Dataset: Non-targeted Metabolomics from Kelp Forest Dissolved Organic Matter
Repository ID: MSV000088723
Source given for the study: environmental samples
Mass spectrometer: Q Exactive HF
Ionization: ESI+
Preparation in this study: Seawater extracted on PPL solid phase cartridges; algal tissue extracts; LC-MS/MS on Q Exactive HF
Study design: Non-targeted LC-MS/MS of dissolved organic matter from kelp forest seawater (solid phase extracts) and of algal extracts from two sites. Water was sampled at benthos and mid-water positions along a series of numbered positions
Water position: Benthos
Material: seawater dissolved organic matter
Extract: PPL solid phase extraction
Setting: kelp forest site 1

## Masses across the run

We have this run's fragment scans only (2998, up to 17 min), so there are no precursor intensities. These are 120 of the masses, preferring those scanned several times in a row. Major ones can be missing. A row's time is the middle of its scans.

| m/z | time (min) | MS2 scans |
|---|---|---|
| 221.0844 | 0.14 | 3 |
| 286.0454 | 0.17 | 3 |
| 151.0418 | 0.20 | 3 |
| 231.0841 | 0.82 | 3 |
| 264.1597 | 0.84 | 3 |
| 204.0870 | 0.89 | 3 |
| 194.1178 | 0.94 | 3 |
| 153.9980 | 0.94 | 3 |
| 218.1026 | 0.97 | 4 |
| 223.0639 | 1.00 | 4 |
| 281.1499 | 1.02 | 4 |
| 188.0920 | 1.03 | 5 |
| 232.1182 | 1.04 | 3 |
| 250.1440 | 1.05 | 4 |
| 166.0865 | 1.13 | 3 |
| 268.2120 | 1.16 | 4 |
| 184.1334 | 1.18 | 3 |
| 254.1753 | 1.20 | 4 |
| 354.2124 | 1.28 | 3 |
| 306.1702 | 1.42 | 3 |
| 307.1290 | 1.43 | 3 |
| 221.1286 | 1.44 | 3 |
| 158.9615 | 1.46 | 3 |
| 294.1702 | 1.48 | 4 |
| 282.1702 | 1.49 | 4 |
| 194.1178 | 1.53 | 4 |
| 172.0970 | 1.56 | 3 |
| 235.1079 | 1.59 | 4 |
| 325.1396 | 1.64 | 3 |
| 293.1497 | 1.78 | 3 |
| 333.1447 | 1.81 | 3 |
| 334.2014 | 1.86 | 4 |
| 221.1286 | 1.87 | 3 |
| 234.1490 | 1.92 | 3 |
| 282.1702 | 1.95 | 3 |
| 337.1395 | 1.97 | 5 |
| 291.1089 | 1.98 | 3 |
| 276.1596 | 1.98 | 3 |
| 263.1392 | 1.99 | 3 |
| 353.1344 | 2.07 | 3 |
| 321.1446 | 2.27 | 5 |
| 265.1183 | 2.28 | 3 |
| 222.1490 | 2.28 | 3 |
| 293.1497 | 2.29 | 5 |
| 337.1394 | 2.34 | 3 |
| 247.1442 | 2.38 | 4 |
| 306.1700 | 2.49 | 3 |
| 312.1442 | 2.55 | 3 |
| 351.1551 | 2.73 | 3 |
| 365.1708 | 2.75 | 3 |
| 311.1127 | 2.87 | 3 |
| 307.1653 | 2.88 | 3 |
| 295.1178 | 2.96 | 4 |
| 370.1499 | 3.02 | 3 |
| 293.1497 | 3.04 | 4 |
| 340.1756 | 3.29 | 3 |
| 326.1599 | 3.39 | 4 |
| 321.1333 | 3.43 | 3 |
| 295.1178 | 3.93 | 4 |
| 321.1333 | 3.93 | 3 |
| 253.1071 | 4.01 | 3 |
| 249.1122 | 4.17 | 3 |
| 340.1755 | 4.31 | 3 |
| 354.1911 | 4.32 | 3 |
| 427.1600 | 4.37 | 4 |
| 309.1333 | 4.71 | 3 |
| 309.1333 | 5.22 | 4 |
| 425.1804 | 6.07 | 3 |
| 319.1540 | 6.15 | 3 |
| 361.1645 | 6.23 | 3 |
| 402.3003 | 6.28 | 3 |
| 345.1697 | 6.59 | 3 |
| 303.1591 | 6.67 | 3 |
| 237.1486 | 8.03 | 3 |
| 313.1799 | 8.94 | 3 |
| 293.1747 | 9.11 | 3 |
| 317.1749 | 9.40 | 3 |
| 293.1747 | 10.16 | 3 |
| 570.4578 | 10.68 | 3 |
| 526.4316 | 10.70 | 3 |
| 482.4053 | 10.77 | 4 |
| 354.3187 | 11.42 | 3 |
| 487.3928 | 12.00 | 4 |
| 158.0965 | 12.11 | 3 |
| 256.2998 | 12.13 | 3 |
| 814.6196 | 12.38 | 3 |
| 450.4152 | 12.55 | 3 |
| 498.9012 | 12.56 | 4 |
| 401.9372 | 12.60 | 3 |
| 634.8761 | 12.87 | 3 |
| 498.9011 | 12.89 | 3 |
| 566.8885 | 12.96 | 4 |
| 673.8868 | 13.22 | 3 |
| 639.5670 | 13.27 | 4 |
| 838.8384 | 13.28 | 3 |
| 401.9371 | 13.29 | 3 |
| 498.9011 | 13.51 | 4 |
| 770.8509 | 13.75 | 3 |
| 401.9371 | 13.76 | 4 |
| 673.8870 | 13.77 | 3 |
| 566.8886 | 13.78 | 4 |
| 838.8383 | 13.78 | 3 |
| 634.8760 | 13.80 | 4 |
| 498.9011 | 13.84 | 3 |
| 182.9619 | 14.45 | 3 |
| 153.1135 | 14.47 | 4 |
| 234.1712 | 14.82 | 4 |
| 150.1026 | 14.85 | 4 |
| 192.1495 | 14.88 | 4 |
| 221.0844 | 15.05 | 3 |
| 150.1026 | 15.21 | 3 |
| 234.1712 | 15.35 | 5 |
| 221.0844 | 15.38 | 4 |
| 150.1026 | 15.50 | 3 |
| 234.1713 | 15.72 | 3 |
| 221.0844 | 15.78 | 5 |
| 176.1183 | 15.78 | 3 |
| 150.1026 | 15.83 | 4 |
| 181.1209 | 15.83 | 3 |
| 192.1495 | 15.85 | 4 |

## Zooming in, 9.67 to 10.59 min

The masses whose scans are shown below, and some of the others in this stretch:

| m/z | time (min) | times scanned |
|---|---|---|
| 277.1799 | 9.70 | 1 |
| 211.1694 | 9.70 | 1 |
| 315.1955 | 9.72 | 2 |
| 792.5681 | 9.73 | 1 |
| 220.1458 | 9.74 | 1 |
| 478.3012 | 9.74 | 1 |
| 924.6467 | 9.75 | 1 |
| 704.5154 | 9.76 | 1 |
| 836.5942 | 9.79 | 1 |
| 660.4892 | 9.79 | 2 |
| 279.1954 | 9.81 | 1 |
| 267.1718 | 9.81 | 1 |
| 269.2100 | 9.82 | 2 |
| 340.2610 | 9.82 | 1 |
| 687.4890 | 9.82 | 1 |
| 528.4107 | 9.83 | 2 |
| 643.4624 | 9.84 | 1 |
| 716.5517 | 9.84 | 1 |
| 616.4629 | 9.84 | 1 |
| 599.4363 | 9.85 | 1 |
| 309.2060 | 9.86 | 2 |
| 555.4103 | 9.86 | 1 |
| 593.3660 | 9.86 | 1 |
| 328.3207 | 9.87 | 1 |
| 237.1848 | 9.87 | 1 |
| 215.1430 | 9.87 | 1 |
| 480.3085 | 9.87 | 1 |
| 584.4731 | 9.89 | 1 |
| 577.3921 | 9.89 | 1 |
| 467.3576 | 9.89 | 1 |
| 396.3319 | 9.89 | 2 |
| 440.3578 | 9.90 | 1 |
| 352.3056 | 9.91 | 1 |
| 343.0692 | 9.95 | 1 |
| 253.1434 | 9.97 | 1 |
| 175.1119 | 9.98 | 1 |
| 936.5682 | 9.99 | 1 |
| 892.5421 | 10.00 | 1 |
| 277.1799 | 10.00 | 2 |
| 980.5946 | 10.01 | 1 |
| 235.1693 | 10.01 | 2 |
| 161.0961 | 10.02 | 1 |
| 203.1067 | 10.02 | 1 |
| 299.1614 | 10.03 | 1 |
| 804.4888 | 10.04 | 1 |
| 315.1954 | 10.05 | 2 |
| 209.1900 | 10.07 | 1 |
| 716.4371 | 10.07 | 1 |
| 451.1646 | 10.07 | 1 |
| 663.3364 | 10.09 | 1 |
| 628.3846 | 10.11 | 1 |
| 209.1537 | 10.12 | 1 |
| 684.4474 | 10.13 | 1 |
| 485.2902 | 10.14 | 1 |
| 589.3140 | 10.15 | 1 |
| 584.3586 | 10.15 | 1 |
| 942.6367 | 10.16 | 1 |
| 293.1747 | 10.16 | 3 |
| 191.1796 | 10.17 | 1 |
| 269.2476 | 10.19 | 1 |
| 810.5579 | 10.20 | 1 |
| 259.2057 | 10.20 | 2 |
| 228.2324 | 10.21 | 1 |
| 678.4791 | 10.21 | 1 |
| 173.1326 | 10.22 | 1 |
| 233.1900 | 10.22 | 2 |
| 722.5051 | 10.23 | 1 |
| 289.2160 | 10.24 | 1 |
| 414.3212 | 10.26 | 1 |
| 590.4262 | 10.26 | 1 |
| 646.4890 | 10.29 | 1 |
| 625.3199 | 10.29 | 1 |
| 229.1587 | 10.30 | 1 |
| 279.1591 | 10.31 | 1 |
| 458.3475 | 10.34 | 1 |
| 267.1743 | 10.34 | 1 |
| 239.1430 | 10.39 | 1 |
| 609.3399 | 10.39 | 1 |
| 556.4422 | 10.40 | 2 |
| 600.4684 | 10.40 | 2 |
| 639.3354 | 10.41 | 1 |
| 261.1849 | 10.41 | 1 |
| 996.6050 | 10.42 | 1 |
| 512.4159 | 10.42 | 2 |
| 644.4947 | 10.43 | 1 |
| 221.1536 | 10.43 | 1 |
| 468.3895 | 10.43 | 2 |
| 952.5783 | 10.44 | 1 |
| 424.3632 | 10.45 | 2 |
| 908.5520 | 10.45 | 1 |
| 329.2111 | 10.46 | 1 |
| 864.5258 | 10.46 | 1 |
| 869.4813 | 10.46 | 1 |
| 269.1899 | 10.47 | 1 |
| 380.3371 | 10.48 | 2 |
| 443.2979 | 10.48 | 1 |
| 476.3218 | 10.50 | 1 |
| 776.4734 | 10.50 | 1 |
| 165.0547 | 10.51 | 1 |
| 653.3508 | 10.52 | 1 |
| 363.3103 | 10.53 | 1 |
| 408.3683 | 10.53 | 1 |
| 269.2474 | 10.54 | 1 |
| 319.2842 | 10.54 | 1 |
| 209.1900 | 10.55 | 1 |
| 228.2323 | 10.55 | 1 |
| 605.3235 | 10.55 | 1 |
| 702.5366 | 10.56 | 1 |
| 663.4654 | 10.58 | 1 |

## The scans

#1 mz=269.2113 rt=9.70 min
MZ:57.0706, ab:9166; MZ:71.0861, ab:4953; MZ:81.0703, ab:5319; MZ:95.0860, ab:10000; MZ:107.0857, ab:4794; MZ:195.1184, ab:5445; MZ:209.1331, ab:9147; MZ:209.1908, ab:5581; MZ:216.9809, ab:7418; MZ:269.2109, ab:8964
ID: Tentative composition C16H29O3+.
Chance of each structure for C16H28O3 [M+H]+:
- COC(C)(C)CCCC(C)CC=CC(C)=CC(=O)O: 0.29
- COC(=O)C=C(C)C=CCC(C)CCCC(C)(C)O: 0.11
- something else: 0.60
Peak assignments:
- 57.0706 = C4H9+
- 71.0861 = C5H11+
- 81.0703 = C6H9+
- 95.0860 = C7H11+
- 107.0857 = C8H11+
- 209.1908 = C14H25O+
- 269.2109 = precursor

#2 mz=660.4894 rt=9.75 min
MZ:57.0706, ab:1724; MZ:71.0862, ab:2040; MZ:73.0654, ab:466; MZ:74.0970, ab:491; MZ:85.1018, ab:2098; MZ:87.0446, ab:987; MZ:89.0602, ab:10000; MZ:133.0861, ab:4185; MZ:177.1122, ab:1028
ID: Tentatively CCCCCCCCCCOCCOCCOCCOCCOCCOCCOCCOCCOCCOCCOCCO or a related isomer (C32H66O12, [M+NH4]+). Likely class: Organooxygen compounds.
Peak assignments:
- 57.0706 = C4H9+
- 71.0862 = C5H11+
- 73.0654 = C4H9O+
- 85.1018 = C6H13+
- 87.0446 = C4H7O2+
- 89.0602 = C4H9O2+
- 133.0861 = C6H13O3+
- 177.1122 = C8H17O4+

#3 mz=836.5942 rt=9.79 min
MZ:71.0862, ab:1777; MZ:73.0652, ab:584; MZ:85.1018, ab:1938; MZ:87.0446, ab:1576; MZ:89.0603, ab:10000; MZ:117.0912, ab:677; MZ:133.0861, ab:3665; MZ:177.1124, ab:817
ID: Likely formula C40H82O16 ([M+NH4]+, ion C40H86NO16+). Likely class: Organooxygen compounds.
Chance of each structure for C40H82O16 [M+NH4]+:
- CCCCCCCCCCOCCOCCOCCOCCOCCOCCOCCOCCOCCOCCOCCOCCOCCOCCOCCO: 0.48
- something else: 0.52
Peak assignments:
- 71.0862 = C5H11+
- 73.0652 = C4H9O+
- 85.1018 = C6H13+
- 87.0446 = C4H7O2+
- 89.0603 = C4H9O2+
- 117.0912 = C6H13O2+
- 133.0861 = C6H13O3+
- 177.1124 = C8H17O4+

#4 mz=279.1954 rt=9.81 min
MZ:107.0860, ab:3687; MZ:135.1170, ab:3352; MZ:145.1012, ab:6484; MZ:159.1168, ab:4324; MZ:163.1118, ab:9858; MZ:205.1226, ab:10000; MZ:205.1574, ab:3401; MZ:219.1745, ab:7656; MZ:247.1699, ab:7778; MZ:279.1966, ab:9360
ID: The ion is C17H27O3+.
Peak assignments:
- 107.0860 = C8H11+
- 135.1170 = C10H15+
- 145.1012 = C11H13+
- 159.1168 = C12H15+
- 163.1118 = C11H15O+
- 205.1226 = C13H17O2+
- 219.1745 = C15H23O+
- 247.1699 = C16H23O2+
- 279.1966 = precursor

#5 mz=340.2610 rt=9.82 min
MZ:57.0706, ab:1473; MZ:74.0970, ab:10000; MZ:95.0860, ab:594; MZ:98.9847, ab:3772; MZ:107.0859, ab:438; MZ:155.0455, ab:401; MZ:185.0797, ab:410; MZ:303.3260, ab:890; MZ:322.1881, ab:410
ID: By mass alone: 95.0860 C7H11+, 74.0970 C4H12N+. No confident formula. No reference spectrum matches.

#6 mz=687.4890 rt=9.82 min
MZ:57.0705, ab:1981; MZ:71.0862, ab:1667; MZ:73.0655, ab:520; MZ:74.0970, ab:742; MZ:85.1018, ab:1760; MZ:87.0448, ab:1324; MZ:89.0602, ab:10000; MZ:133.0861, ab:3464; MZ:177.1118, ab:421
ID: The ion is C34H71O13+. Likely class: Organooxygen compounds.
Peak assignments:
- 57.0705 = C4H9+
- 71.0862 = C5H11+
- 73.0655 = C4H9O+
- 85.1018 = C6H13+
- 87.0448 = C4H7O2+
- 89.0602 = C4H9O2+
- 133.0861 = C6H13O3+
- 177.1118 = C8H17O4+

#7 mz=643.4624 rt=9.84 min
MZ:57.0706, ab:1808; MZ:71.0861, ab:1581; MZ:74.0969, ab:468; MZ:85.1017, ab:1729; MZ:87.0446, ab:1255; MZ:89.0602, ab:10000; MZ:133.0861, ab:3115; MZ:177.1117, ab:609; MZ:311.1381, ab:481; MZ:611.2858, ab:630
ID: Comes out with scan 2, and the two masses fit one molecule, C32H66O12, as [M+NH4]+ there and [M+H]+ here. So this ion is probably C32H67O12+.
Chance of each structure for C32H66O12 [M+H]+:
- CCCCCCCCCCOCCOCCOCCOCCOCCOCCOCCOCCOCCOCCOCCO: 0.49
- something else: 0.51
Peak assignments:
- 57.0706 = C4H9+
- 71.0861 = C5H11+
- 85.1017 = C6H13+
- 87.0446 = C4H7O2+
- 89.0602 = C4H9O2+
- 133.0861 = C6H13O3+
- 177.1117 = C8H17O4+

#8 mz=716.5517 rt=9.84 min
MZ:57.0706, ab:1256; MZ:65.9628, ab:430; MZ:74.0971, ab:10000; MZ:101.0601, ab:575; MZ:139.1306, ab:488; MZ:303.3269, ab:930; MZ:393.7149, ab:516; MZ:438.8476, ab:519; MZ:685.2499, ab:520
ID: By mass alone: 101.0601 C5H9O2+, 74.0971 C4H12N+. No confident formula. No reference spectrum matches.

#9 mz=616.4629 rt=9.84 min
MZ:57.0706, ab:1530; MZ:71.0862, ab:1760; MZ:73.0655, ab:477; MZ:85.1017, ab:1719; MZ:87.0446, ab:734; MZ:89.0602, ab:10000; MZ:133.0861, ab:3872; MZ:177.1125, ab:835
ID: Likely formula C30H62O11 ([M+NH4]+, ion C30H66NO11+). Likely class: Organooxygen compounds.
Chance of each structure for C30H62O11 [M+NH4]+:
- CCCCCCCCCCOCCOCCOCCOCCOCCOCCOCCOCCOCCOCCO: 0.46
- something else: 0.54
Peak assignments:
- 57.0706 = C4H9+
- 71.0862 = C5H11+
- 73.0655 = C4H9O+
- 85.1017 = C6H13+
- 87.0446 = C4H7O2+
- 89.0602 = C4H9O2+
- 133.0861 = C6H13O3+
- 177.1125 = C8H17O4+

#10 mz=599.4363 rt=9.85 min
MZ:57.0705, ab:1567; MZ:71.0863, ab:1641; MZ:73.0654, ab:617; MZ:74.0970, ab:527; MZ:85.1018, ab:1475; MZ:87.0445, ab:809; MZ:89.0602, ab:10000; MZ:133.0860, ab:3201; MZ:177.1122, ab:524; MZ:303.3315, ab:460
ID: Elutes with scan 9, and the two masses fit one molecule, C30H62O11, as [M+NH4]+ there and [M+H]+ here. Tentatively CCCCCCCCCCOCCOCCOCCOCCOCCOCCOCCOCCOCCOCCO or a related isomer (C30H62O11, [M+H]+).
Peak assignments:
- 57.0705 = C4H9+
- 71.0863 = C5H11+
- 73.0654 = C4H9O+
- 85.1018 = C6H13+
- 87.0445 = C4H7O2+
- 89.0602 = C4H9O2+
- 133.0860 = C6H13O3+
- 177.1122 = C8H17O4+

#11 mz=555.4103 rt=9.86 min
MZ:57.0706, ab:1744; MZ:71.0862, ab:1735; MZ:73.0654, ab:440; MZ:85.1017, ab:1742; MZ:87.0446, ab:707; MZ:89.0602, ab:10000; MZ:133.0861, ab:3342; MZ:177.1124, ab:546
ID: Tentatively CCCCCCCCCCOCCOCCOCCOCCOCCOCCOCCOCCOCCO or a related isomer (C28H58O10, [M+H]+). Likely class: Organooxygen compounds.
Peak assignments:
- 57.0706 = C4H9+
- 71.0862 = C5H11+
- 73.0654 = C4H9O+
- 85.1017 = C6H13+
- 87.0446 = C4H7O2+
- 89.0602 = C4H9O2+
- 133.0861 = C6H13O3+
- 177.1124 = C8H17O4+

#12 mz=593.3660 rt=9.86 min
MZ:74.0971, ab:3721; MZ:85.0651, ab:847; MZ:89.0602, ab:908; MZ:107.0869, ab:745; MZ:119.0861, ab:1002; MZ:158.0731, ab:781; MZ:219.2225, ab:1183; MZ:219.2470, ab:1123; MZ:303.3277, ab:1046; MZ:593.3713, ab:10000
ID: Appears at about the same time as scan 11, and the two masses fit one molecule, C28H58O10, as [M+H]+ there and [M+K]+ here. Going by this scan only: By mass alone: 119.0861 C9H11+, 89.0602 C4H9O2+, 85.0651 C5H9O+. Commonly read as 89.0602 (polyethylene glycol unit), though other structures fit. No confident formula. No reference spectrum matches.

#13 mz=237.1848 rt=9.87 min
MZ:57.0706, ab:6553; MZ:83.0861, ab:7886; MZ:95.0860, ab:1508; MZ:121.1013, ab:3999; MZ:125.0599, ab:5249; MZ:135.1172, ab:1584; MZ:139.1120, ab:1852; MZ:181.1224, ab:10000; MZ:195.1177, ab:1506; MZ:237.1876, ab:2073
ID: Likely formula C15H24O2 ([M+H]+, ion C15H25O2+). Likely class: Prenol lipids.
Peak assignments:
- 57.0706 = C4H9+
- 83.0861 = C6H11+
- 95.0860 = C7H11+
- 121.1013 = C9H13+
- 125.0599 = C7H9O2+
- 135.1172 = C10H15+
- 139.1120 = C9H15O+
- 181.1224 = C11H17O2+
- 237.1876 = precursor

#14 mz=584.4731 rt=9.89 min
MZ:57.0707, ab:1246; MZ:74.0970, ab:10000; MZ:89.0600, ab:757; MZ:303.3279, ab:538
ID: By mass alone: 89.0600 C4H9O2+, 74.0970 C4H12N+. No confident formula. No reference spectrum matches.

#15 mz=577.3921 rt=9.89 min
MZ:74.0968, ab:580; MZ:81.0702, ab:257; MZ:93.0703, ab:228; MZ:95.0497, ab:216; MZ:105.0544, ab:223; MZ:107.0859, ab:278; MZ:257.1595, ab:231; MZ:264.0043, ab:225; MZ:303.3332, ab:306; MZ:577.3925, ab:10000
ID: Appears at about the same time as scan 11, and together they fit one molecule, C28H58O10, as [M+H]+ there and [M+Na]+ here. The ion is then C28H58NaO10+.

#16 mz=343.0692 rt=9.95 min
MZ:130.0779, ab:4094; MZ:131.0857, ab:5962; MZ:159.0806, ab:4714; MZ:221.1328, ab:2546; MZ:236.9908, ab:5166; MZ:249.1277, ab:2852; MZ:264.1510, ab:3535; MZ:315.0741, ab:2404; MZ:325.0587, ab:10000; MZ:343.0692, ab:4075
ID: Neutral losses: H2O to 325.0587, CO to 315.0741. Tentative formulas, best first: C13H16N2O7P+, score 0.64; C14H16ClN2O6+, score 0.16; C19H20BrO+, score 0.14. Top candidate: [M+H]+ of C13H15N2O7P. If C13H16N2O7P+: assigned ions: 325.0587 C13H14N2O6P+, 315.0741 C12H16N2O6P+, 236.9908 C5H6N2O7P+, 159.0806 C11H11O+, 131.0857 C10H11+. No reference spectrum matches.

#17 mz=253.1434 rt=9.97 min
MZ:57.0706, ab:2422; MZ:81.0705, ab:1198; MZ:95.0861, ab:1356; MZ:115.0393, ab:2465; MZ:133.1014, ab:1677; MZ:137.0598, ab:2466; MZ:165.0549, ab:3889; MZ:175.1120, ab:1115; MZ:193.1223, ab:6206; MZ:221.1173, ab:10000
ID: Likely formula C14H20O4 ([M+H]+, ion C14H21O4+). This scan alone may not settle the call.
Peak assignments:
- 57.0706 = C4H9+
- 81.0705 = C6H9+
- 95.0861 = C7H11+
- 115.0393 = C5H7O3+
- 133.1014 = C10H13+
- 137.0598 = C8H9O2+
- 165.0549 = C9H9O3+
- 175.1120 = C12H15O+
- 193.1223 = C12H17O2+
- 221.1173 = C13H17O3+

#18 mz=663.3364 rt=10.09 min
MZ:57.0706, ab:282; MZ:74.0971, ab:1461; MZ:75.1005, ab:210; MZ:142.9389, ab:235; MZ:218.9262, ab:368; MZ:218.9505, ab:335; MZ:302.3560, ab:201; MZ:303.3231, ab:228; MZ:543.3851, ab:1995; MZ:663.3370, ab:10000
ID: By mass alone: 74.0971 C4H12N+. No confident formula. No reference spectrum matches.

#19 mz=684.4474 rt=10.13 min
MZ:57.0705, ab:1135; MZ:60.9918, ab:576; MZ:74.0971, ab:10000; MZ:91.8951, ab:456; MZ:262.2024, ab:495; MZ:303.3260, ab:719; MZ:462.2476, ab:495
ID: Tentative formulas, best first: C40H62NO8+, score 0.74. Top candidate: [M+H]+ of C40H61NO8. If C40H62NO8+: assigned product ions: 262.2024 C13H28NO4+, 74.0971 C4H12N+, 60.9918 CHO3+, 57.0705 C4H9+. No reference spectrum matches.

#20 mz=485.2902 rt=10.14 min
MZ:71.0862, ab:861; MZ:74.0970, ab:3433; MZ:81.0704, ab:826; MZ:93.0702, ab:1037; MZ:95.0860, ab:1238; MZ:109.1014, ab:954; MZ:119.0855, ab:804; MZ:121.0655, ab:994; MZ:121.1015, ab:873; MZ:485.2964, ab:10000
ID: By mass alone: 121.1015 C9H13+, 121.0655 C8H9O+, 119.0855 C9H11+, 109.1014 C8H13+, 95.0860 C7H11+, 93.0702 C7H9+, 81.0704 C6H9+, 74.0970 C4H12N+, 71.0862 C5H11+. No confident formula. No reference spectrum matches.

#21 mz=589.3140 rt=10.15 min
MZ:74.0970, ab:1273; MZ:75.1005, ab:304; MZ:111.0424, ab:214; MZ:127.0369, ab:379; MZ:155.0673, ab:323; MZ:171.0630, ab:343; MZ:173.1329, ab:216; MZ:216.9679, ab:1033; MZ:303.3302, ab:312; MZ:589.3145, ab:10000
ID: By mass alone: 173.1329 C13H17+, 74.0970 C4H12N+. No confident formula. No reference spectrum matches.

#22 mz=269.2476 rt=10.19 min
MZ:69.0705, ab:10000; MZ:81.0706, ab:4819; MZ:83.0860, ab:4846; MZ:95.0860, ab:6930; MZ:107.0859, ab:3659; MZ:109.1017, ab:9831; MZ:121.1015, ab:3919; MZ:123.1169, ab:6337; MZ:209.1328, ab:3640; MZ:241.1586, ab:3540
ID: Likely formula C17H32O2 ([M+H]+, ion C17H33O2+).
Peak assignments:
- 69.0705 = C5H9+
- 81.0706 = C6H9+
- 83.0860 = C6H11+
- 95.0860 = C7H11+
- 107.0859 = C8H11+
- 109.1017 = C8H13+
- 121.1015 = C9H13+
- 123.1169 = C9H15+

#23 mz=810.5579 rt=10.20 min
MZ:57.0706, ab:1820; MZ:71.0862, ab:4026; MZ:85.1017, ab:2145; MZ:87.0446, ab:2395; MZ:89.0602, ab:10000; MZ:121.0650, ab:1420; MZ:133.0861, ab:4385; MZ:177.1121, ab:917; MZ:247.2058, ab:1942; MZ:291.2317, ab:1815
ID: Tentatively CCCCCCCCCc1ccc(OCCOCCOCCOCCOCCOCCOCCOCCOCCOCCOCCOCCOCCO)cc1 or a related isomer (C41H76O14, [M+NH4]+).
Chance of each structure for C41H76O14 [M+NH4]+:
- CCCCCCCCCc1ccc(OCCOCCOCCOCCOCCOCCOCCOCCOCCOCCOCCOCCOCCO)cc1: 0.23
- CCCCCCC(C)(C)c1ccc(OCCOCCOCCOCCOCCOCCOCCOCCOCCOCCOCCOCCOCCO)cc1: 0.05
- CCC(C)CCC(CC)c1ccc(OCCOCCOCCOCCOCCOCCOCCOCCOCCOCCOCCOCCOCCO)cc1: 0.05
- CCCCCC(C)(CC)c1ccc(OCCOCCOCCOCCOCCOCCOCCOCCOCCOCCOCCOCCOCCO)cc1: 0.03
- something else: 0.64
Peak assignments:
- 57.0706 = C4H9+
- 71.0862 = C5H11+
- 85.1017 = C6H13+
- 87.0446 = C4H7O2+
- 89.0602 = C4H9O2+
- 121.0650 = C8H9O+
- 133.0861 = C6H13O3+
- 177.1121 = C8H17O4+
- 247.2058 = C17H27O+
- 291.2317 = C19H31O2+

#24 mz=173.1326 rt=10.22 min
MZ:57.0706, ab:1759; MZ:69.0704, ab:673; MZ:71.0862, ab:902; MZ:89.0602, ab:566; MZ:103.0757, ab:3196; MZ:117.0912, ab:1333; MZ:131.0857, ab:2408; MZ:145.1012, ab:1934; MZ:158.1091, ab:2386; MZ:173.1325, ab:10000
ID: The ion is C13H17+.
Peak assignments:
- 57.0706 = C4H9+
- 69.0704 = C5H9+
- 71.0862 = C5H11+
- 131.0857 = C10H11+
- 145.1012 = C11H13+
- 158.1091 = C12H14+•
- 173.1325 = precursor

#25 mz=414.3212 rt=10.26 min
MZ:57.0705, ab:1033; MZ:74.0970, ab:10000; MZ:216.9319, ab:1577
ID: Tentative composition C23H44NO5+.
Peak assignments:
- 57.0705 = C4H9+
- 74.0970 = C4H12N+

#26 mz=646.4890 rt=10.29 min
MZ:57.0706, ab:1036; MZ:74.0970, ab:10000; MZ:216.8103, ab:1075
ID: Tentative formulas, best first: C35H68NO9+, score 0.51. If C35H68NO9+: fragments: 74.0970 C4H12N+, 57.0706 C4H9+. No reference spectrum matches.

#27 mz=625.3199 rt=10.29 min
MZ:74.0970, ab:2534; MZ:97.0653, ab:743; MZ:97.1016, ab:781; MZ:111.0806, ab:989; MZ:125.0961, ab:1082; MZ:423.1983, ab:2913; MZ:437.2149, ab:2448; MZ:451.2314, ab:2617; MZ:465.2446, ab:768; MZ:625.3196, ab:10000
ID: By mass alone: 125.0961 C8H13O+, 111.0806 C7H11O+, 97.1016 C7H13+, 97.0653 C6H9O+, 74.0970 C4H12N+. No confident formula. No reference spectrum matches.

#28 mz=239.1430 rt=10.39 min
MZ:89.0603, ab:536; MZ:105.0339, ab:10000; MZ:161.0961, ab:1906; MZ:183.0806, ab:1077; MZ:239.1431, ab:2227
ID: The ion is C17H19O+.
Peak assignments:
- 105.0339 = C7H5O+
- 161.0961 = C11H13O+
- 183.0806 = C13H11O+
- 239.1431 = precursor

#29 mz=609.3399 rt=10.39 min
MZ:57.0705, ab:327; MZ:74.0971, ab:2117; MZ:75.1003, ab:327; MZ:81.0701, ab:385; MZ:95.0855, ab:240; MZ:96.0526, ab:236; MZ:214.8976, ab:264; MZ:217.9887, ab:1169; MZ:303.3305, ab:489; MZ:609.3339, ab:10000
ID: By mass alone: 95.0855 C7H11+, 81.0701 C6H9+, 74.0971 C4H12N+, 57.0705 C4H9+. No confident formula. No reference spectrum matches.

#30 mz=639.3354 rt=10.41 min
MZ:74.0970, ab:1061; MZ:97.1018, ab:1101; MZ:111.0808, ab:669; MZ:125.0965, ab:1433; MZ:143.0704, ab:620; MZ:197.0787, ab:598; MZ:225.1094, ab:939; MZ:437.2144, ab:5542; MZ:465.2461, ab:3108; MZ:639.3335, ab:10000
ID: By mass alone: 143.0704 C7H11O3+, 125.0965 C8H13O+, 111.0808 C7H11O+, 97.1018 C7H13+, 74.0970 C4H12N+. No confident formula. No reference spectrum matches.

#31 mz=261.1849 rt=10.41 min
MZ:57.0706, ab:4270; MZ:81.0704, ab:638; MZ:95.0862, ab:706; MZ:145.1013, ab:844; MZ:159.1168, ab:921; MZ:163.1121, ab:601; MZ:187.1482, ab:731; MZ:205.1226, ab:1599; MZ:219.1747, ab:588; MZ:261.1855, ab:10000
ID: The ion is C17H25O2+.
Peak assignments:
- 57.0706 = C4H9+
- 81.0704 = C6H9+
- 95.0862 = C7H11+
- 145.1013 = C11H13+
- 159.1168 = C12H15+
- 163.1121 = C11H15O+
- 187.1482 = C14H19+
- 205.1226 = C13H17O2+
- 219.1747 = C15H23O+
- 261.1855 = precursor

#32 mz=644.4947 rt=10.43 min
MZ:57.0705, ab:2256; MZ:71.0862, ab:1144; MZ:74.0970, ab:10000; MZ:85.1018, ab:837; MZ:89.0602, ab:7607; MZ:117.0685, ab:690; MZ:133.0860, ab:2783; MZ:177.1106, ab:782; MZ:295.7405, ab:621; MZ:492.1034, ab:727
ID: The ion is C32H70NO11+. Likely class: Organooxygen compounds.
Peak assignments:
- 57.0705 = C4H9+
- 71.0862 = C5H11+
- 85.1018 = C6H13+
- 89.0602 = C4H9O2+
- 133.0860 = C6H13O3+

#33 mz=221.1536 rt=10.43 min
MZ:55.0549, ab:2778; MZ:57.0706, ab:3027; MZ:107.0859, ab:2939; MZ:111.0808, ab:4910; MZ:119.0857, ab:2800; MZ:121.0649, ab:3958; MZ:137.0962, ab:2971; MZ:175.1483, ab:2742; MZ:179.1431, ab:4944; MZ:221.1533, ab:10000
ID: The ion is C14H21O2+.
Peak assignments:
- 55.0549 = C4H7+
- 57.0706 = C4H9+
- 107.0859 = C8H11+
- 111.0808 = C7H11O+
- 119.0857 = C9H11+
- 121.0649 = C8H9O+
- 137.0962 = C9H13O+
- 175.1483 = C13H19+
- 179.1431 = C12H19O+
- 221.1533 = precursor

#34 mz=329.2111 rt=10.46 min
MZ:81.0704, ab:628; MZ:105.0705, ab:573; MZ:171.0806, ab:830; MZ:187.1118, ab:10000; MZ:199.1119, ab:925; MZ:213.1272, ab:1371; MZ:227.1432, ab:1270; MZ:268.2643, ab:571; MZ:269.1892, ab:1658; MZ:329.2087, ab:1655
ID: The ion is C21H29O3+. Likely class: Prenol lipids.
Peak assignments:
- 81.0704 = C6H9+
- 105.0705 = C8H9+
- 171.0806 = C12H11O+
- 187.1118 = C13H15O+
- 199.1119 = C14H15O+
- 213.1272 = C15H17O+
- 227.1432 = C16H19O+
- 329.2087 = precursor

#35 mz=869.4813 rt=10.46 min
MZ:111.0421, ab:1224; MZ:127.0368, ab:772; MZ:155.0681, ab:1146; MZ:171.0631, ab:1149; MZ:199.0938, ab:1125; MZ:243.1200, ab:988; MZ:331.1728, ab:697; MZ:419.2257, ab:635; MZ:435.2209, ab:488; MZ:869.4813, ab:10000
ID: No confident formula. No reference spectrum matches.

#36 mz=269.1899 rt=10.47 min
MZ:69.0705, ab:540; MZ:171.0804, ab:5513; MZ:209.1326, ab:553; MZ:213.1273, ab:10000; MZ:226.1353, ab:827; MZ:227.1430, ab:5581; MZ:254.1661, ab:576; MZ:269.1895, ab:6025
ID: The ion is C19H25O+.
Peak assignments:
- 69.0705 = C5H9+
- 171.0804 = C12H11O+
- 209.1326 = C16H17+
- 213.1273 = C15H17O+
- 227.1430 = C16H19O+
- 269.1895 = precursor

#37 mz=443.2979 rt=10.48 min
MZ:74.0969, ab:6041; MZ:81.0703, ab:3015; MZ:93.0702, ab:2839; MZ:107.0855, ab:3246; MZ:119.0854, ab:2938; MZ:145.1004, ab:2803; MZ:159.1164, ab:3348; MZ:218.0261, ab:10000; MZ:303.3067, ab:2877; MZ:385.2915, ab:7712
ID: By mass alone: 119.0854 C9H11+, 107.0855 C8H11+, 93.0702 C7H9+, 81.0703 C6H9+, 74.0969 C4H12N+. No confident formula. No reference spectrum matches.

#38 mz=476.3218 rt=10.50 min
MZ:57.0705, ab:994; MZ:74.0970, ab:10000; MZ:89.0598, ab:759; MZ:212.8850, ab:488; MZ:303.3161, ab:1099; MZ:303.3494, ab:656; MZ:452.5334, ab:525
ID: By mass alone: 89.0598 C4H9O2+, 74.0970 C4H12N+. Tentative formulas, best first: C24H46NO8+, score 0.33. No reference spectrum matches.

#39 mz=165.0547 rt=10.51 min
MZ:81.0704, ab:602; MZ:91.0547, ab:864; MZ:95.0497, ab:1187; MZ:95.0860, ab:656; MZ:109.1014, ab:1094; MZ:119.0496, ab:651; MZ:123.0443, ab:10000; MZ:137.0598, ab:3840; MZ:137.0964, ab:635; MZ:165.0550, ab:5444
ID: Level 3: related to the [M+H-H2O]+ ion of 3-(2-hydroxyphenyl)propanoate, O=C(O)CCc1ccccc1O, with +O (+15.9949 Da). 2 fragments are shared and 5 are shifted. Ion formula C9H9O3+. Reads as an extra oxygen (hydroxylated or oxidized form). Treat the relationship as a lead only.
Peak assignments:
- 91.0547 = C7H7+
- 95.0497 = C6H7O+
- 119.0496 = C8H7O+
- 123.0443 = C7H7O2+
- 137.0598 = C8H9O2+
- 165.0550 = precursor

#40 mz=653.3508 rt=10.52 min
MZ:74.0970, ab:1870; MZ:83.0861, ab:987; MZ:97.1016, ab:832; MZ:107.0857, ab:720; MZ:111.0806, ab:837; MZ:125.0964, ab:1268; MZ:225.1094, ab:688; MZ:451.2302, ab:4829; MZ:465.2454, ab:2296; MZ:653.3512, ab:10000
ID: Likely formula C32H54O12 ([M+Na]+, ion C32H54NaO12+).
Peak assignments:
- 83.0861 = C6H11+
- 97.1016 = C7H13+
- 107.0857 = C8H11+
- 111.0806 = C7H11O+
- 125.0964 = C8H13O+
- 225.1094 = C10H18NaO4+
- 451.2302 = C22H36NaO8+
- 653.3512 = precursor

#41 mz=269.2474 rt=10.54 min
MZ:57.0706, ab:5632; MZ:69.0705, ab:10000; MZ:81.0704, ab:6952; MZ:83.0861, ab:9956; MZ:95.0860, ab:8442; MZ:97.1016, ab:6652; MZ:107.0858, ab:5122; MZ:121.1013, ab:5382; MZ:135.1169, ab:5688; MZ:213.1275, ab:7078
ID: Likely formula C17H32O2 ([M+H]+, ion C17H33O2+).
Peak assignments:
- 57.0706 = C4H9+
- 69.0705 = C5H9+
- 81.0704 = C6H9+
- 83.0861 = C6H11+
- 95.0860 = C7H11+
- 97.1016 = C7H13+
- 107.0858 = C8H11+
- 121.1013 = C9H13+
- 135.1169 = C10H15+

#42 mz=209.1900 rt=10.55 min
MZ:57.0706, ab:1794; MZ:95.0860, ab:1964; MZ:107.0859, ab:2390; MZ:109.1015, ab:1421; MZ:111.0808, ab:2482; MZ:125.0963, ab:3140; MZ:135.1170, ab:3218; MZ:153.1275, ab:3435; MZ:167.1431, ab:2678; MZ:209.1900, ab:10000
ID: The ion is C14H25O+.
Peak assignments:
- 57.0706 = C4H9+
- 95.0860 = C7H11+
- 107.0859 = C8H11+
- 109.1015 = C8H13+
- 111.0808 = C7H11O+
- 125.0963 = C8H13O+
- 135.1170 = C10H15+
- 153.1275 = C10H17O+
- 167.1431 = C11H19O+
- 209.1900 = precursor

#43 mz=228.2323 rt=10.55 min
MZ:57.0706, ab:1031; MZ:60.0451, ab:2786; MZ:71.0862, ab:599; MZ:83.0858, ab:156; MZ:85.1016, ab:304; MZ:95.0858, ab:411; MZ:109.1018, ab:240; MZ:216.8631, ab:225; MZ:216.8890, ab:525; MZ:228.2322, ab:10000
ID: The ion is C14H30NO+.
Chance of each structure for C14H29NO [M+H]+:
- N-dodecylacetamide, CCCCCCCCCCCCNC(C)=O: 0.13
- something else: 0.87
Peak assignments:
- 57.0706 = C4H9+
- 60.0451 = C2H6NO+
- 71.0862 = C5H11+
- 83.0858 = C6H11+
- 85.1016 = C6H13+
- 95.0858 = C7H11+
- 109.1018 = C8H13+
- 228.2322 = precursor

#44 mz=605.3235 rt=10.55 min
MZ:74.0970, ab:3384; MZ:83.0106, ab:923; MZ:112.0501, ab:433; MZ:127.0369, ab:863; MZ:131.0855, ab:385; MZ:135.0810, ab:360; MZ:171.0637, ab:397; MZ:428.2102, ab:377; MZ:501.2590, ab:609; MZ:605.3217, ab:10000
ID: By mass alone: 135.0810 C9H11O+, 131.0855 C10H11+, 74.0970 C4H12N+. Tentative formulas, best first: C30H50N2NaO7S+, score 0.35. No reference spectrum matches.

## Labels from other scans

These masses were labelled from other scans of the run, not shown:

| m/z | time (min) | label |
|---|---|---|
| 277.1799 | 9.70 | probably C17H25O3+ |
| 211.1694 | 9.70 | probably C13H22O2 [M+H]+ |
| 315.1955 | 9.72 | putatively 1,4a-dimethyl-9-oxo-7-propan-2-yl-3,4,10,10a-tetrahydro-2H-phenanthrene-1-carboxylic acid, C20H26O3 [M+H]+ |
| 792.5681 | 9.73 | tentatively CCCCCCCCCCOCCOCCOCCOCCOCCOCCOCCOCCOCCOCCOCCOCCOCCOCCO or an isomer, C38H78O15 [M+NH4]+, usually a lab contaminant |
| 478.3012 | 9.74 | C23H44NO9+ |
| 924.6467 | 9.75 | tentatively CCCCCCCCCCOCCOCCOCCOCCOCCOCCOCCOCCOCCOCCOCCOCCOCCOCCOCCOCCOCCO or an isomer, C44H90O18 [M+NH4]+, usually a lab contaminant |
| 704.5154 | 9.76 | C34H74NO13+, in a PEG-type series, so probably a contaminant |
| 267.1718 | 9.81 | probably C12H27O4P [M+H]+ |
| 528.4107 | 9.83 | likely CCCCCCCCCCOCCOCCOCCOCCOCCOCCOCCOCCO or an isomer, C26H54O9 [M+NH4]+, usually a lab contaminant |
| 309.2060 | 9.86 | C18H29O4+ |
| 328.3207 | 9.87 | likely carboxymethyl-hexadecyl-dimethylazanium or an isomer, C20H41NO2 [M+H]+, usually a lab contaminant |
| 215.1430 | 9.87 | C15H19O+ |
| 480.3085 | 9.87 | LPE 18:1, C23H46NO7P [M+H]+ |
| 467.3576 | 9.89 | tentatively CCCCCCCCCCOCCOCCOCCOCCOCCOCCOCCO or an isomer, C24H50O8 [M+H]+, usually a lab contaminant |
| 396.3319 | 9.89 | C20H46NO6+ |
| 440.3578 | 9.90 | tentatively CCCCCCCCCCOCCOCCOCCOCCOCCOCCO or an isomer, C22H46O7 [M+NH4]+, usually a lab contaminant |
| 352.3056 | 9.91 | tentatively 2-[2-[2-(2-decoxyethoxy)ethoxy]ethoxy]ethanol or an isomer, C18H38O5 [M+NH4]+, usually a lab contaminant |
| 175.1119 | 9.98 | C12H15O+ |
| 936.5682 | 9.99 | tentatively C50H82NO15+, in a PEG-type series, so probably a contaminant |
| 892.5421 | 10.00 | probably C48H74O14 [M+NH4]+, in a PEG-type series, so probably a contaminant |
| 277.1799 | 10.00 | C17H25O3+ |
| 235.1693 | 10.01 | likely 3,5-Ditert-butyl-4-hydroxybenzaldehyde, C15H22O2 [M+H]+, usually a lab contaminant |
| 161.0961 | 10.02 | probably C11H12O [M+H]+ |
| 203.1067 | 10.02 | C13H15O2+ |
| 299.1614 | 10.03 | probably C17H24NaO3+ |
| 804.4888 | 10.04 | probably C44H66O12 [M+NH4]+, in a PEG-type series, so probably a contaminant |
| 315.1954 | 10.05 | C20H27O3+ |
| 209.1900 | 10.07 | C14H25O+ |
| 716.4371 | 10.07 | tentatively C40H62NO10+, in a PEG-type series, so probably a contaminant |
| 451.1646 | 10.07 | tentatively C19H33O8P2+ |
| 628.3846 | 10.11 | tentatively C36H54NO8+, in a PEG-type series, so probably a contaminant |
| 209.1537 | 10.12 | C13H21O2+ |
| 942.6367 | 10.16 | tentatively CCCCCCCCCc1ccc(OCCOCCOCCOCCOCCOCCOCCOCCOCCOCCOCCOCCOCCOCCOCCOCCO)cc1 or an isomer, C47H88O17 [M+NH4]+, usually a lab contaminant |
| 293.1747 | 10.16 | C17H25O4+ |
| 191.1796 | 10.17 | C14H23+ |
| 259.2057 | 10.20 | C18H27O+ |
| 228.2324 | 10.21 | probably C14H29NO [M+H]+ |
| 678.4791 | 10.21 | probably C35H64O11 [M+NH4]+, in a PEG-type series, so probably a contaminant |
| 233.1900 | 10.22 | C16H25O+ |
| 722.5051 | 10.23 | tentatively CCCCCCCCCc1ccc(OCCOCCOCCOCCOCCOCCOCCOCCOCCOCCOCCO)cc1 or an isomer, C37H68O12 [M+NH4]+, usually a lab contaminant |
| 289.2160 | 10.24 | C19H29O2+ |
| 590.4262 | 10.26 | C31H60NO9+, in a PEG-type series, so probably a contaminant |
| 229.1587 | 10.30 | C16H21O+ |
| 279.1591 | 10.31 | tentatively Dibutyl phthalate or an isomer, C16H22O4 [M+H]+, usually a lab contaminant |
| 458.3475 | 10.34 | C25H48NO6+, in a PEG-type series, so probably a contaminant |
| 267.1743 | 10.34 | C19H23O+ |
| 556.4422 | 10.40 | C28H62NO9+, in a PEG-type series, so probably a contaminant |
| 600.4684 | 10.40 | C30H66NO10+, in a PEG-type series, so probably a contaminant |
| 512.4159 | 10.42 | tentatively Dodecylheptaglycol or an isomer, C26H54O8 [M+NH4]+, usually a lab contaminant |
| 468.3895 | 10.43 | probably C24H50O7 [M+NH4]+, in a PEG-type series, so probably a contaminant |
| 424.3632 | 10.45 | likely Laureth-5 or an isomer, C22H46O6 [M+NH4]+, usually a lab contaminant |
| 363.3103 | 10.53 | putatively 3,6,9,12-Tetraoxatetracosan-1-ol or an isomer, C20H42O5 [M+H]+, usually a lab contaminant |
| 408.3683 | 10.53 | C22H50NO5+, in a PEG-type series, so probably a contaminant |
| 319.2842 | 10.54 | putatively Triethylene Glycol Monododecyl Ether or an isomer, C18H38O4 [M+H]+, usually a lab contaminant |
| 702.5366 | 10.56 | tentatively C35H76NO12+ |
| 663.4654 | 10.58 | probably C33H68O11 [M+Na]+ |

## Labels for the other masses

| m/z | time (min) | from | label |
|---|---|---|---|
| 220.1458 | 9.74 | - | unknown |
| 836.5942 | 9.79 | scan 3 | probably C40H82O16 [M+NH4]+, in a PEG-type series, so probably a contaminant |
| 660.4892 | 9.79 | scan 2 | tentatively CCCCCCCCCCOCCOCCOCCOCCOCCOCCOCCOCCOCCOCCOCCO or an isomer, C32H66O12 [M+NH4]+, usually a lab contaminant |
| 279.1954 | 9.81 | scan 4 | C17H27O3+ |
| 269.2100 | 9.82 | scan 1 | tentatively C16H29O3+ |
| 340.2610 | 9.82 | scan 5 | unknown |
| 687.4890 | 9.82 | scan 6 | C34H71O13+, in a PEG-type series, so probably a contaminant |
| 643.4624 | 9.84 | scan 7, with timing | probably [M+H]+ of the molecule that gives 660.4892 (tentatively CCCCCCCCCCOCCOCCOCCOCCOCCOCCOCCOCCOCCOCCOCCO or an isomer), usually a lab contaminant |
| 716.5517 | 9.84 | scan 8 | unknown |
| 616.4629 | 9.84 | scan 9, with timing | probably [M+NH4]+ of the molecule that gives 599.4363 (tentatively CCCCCCCCCCOCCOCCOCCOCCOCCOCCOCCOCCOCCOCCO or an isomer), usually a lab contaminant |
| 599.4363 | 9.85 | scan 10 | tentatively CCCCCCCCCCOCCOCCOCCOCCOCCOCCOCCOCCOCCOCCO or an isomer, C30H62O11 [M+H]+, usually a lab contaminant |
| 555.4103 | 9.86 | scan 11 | tentatively CCCCCCCCCCOCCOCCOCCOCCOCCOCCOCCOCCOCCO or an isomer, C28H58O10 [M+H]+, usually a lab contaminant |
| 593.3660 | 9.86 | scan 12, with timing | probably [M+K]+ of the molecule that gives 555.4103 (tentatively CCCCCCCCCCOCCOCCOCCOCCOCCOCCOCCOCCOCCO or an isomer), usually a lab contaminant |
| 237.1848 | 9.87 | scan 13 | probably C15H24O2 [M+H]+ |
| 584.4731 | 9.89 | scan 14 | unknown |
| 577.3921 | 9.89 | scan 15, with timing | probably [M+Na]+ of the molecule that gives 555.4103 (tentatively CCCCCCCCCCOCCOCCOCCOCCOCCOCCOCCOCCOCCO or an isomer), usually a lab contaminant |
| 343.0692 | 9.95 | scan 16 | unknown |
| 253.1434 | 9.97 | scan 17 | probably C14H20O4 [M+H]+ |
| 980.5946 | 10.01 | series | likely a PEG-type polymer or detergent, one of a series with steps of C2H4O |
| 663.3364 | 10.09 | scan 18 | unknown |
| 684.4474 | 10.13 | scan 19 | unknown |
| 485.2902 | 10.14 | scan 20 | unknown |
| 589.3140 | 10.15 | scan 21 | unknown |
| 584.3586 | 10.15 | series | likely a PEG-type polymer or detergent, one of a series with steps of C2H4O |
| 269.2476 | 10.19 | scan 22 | probably C17H32O2 [M+H]+ |
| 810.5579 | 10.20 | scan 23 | tentatively CCCCCCCCCc1ccc(OCCOCCOCCOCCOCCOCCOCCOCCOCCOCCOCCOCCOCCO)cc1 or an isomer, C41H76O14 [M+NH4]+, usually a lab contaminant |
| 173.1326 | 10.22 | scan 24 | C13H17+ |
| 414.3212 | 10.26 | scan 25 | tentatively C23H44NO5+, in a PEG-type series, so probably a contaminant |
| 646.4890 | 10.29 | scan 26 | unknown |
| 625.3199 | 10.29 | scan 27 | unknown |
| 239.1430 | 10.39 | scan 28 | C17H19O+ |
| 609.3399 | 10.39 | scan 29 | unknown |
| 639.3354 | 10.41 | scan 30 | unknown |
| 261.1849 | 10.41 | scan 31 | C17H25O2+ |
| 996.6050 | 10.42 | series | likely a PEG-type polymer or detergent, one of a series with steps of C2H4O |
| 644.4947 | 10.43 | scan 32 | C32H70NO11+, in a PEG-type series, so probably a contaminant |
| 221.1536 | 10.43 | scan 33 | C14H21O2+ |
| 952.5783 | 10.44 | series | likely a PEG-type polymer or detergent, one of a series with steps of C2H4O |
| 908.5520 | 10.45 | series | likely a PEG-type polymer or detergent, one of a series with steps of C2H4O |
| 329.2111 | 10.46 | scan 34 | C21H29O3+ |
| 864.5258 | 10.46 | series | likely a PEG-type polymer or detergent, one of a series with steps of C2H4O |
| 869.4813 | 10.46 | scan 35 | unknown |
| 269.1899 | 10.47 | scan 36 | C19H25O+ |
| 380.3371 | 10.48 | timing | probably [M+NH4]+ of the molecule that gives 363.3103 (putatively 3,6,9,12-Tetraoxatetracosan-1-ol or an isomer), usually a lab contaminant |
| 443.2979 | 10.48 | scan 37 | unknown |
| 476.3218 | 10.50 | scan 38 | unknown |
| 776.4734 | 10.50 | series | likely a PEG-type polymer or detergent, one of a series with steps of C2H4O |
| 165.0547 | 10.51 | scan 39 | C9H9O3+ |
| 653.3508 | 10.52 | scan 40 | probably C32H54O12 [M+Na]+ |
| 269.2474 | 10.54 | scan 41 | probably C17H32O2 [M+H]+ |
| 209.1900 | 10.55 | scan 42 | C14H25O+ |
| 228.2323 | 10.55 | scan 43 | C14H30NO+ |
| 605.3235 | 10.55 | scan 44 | unknown |

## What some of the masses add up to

- At 9.79 min, 2 masses probably come from one molecule, tentatively CCCCCCCCCCOCCOCCOCCOCCOCCOCCOCCOCCOCCOCCOCCO or an isomer (C32H66O12), usually a lab contaminant: 660.4892 [M+NH4]+ and 643.4624 [M+H]+.
- At 9.85 min, 2 masses probably come from one molecule, tentatively CCCCCCCCCCOCCOCCOCCOCCOCCOCCOCCOCCOCCOCCO or an isomer (C30H62O11), usually a lab contaminant: 599.4363 [M+H]+ and 616.4629 [M+NH4]+.
- At 9.86 min, 3 masses probably come from one molecule, tentatively CCCCCCCCCCOCCOCCOCCOCCOCCOCCOCCOCCOCCO or an isomer (C28H58O10), usually a lab contaminant: 555.4103 [M+H]+, 577.3921 [M+Na]+ and 593.3660 [M+K]+.
- At 10.53 min, 2 masses probably come from one molecule, putatively 3,6,9,12-Tetraoxatetracosan-1-ol or an isomer (C20H42O5), usually a lab contaminant: 363.3103 [M+H]+ and 380.3371 [M+NH4]+.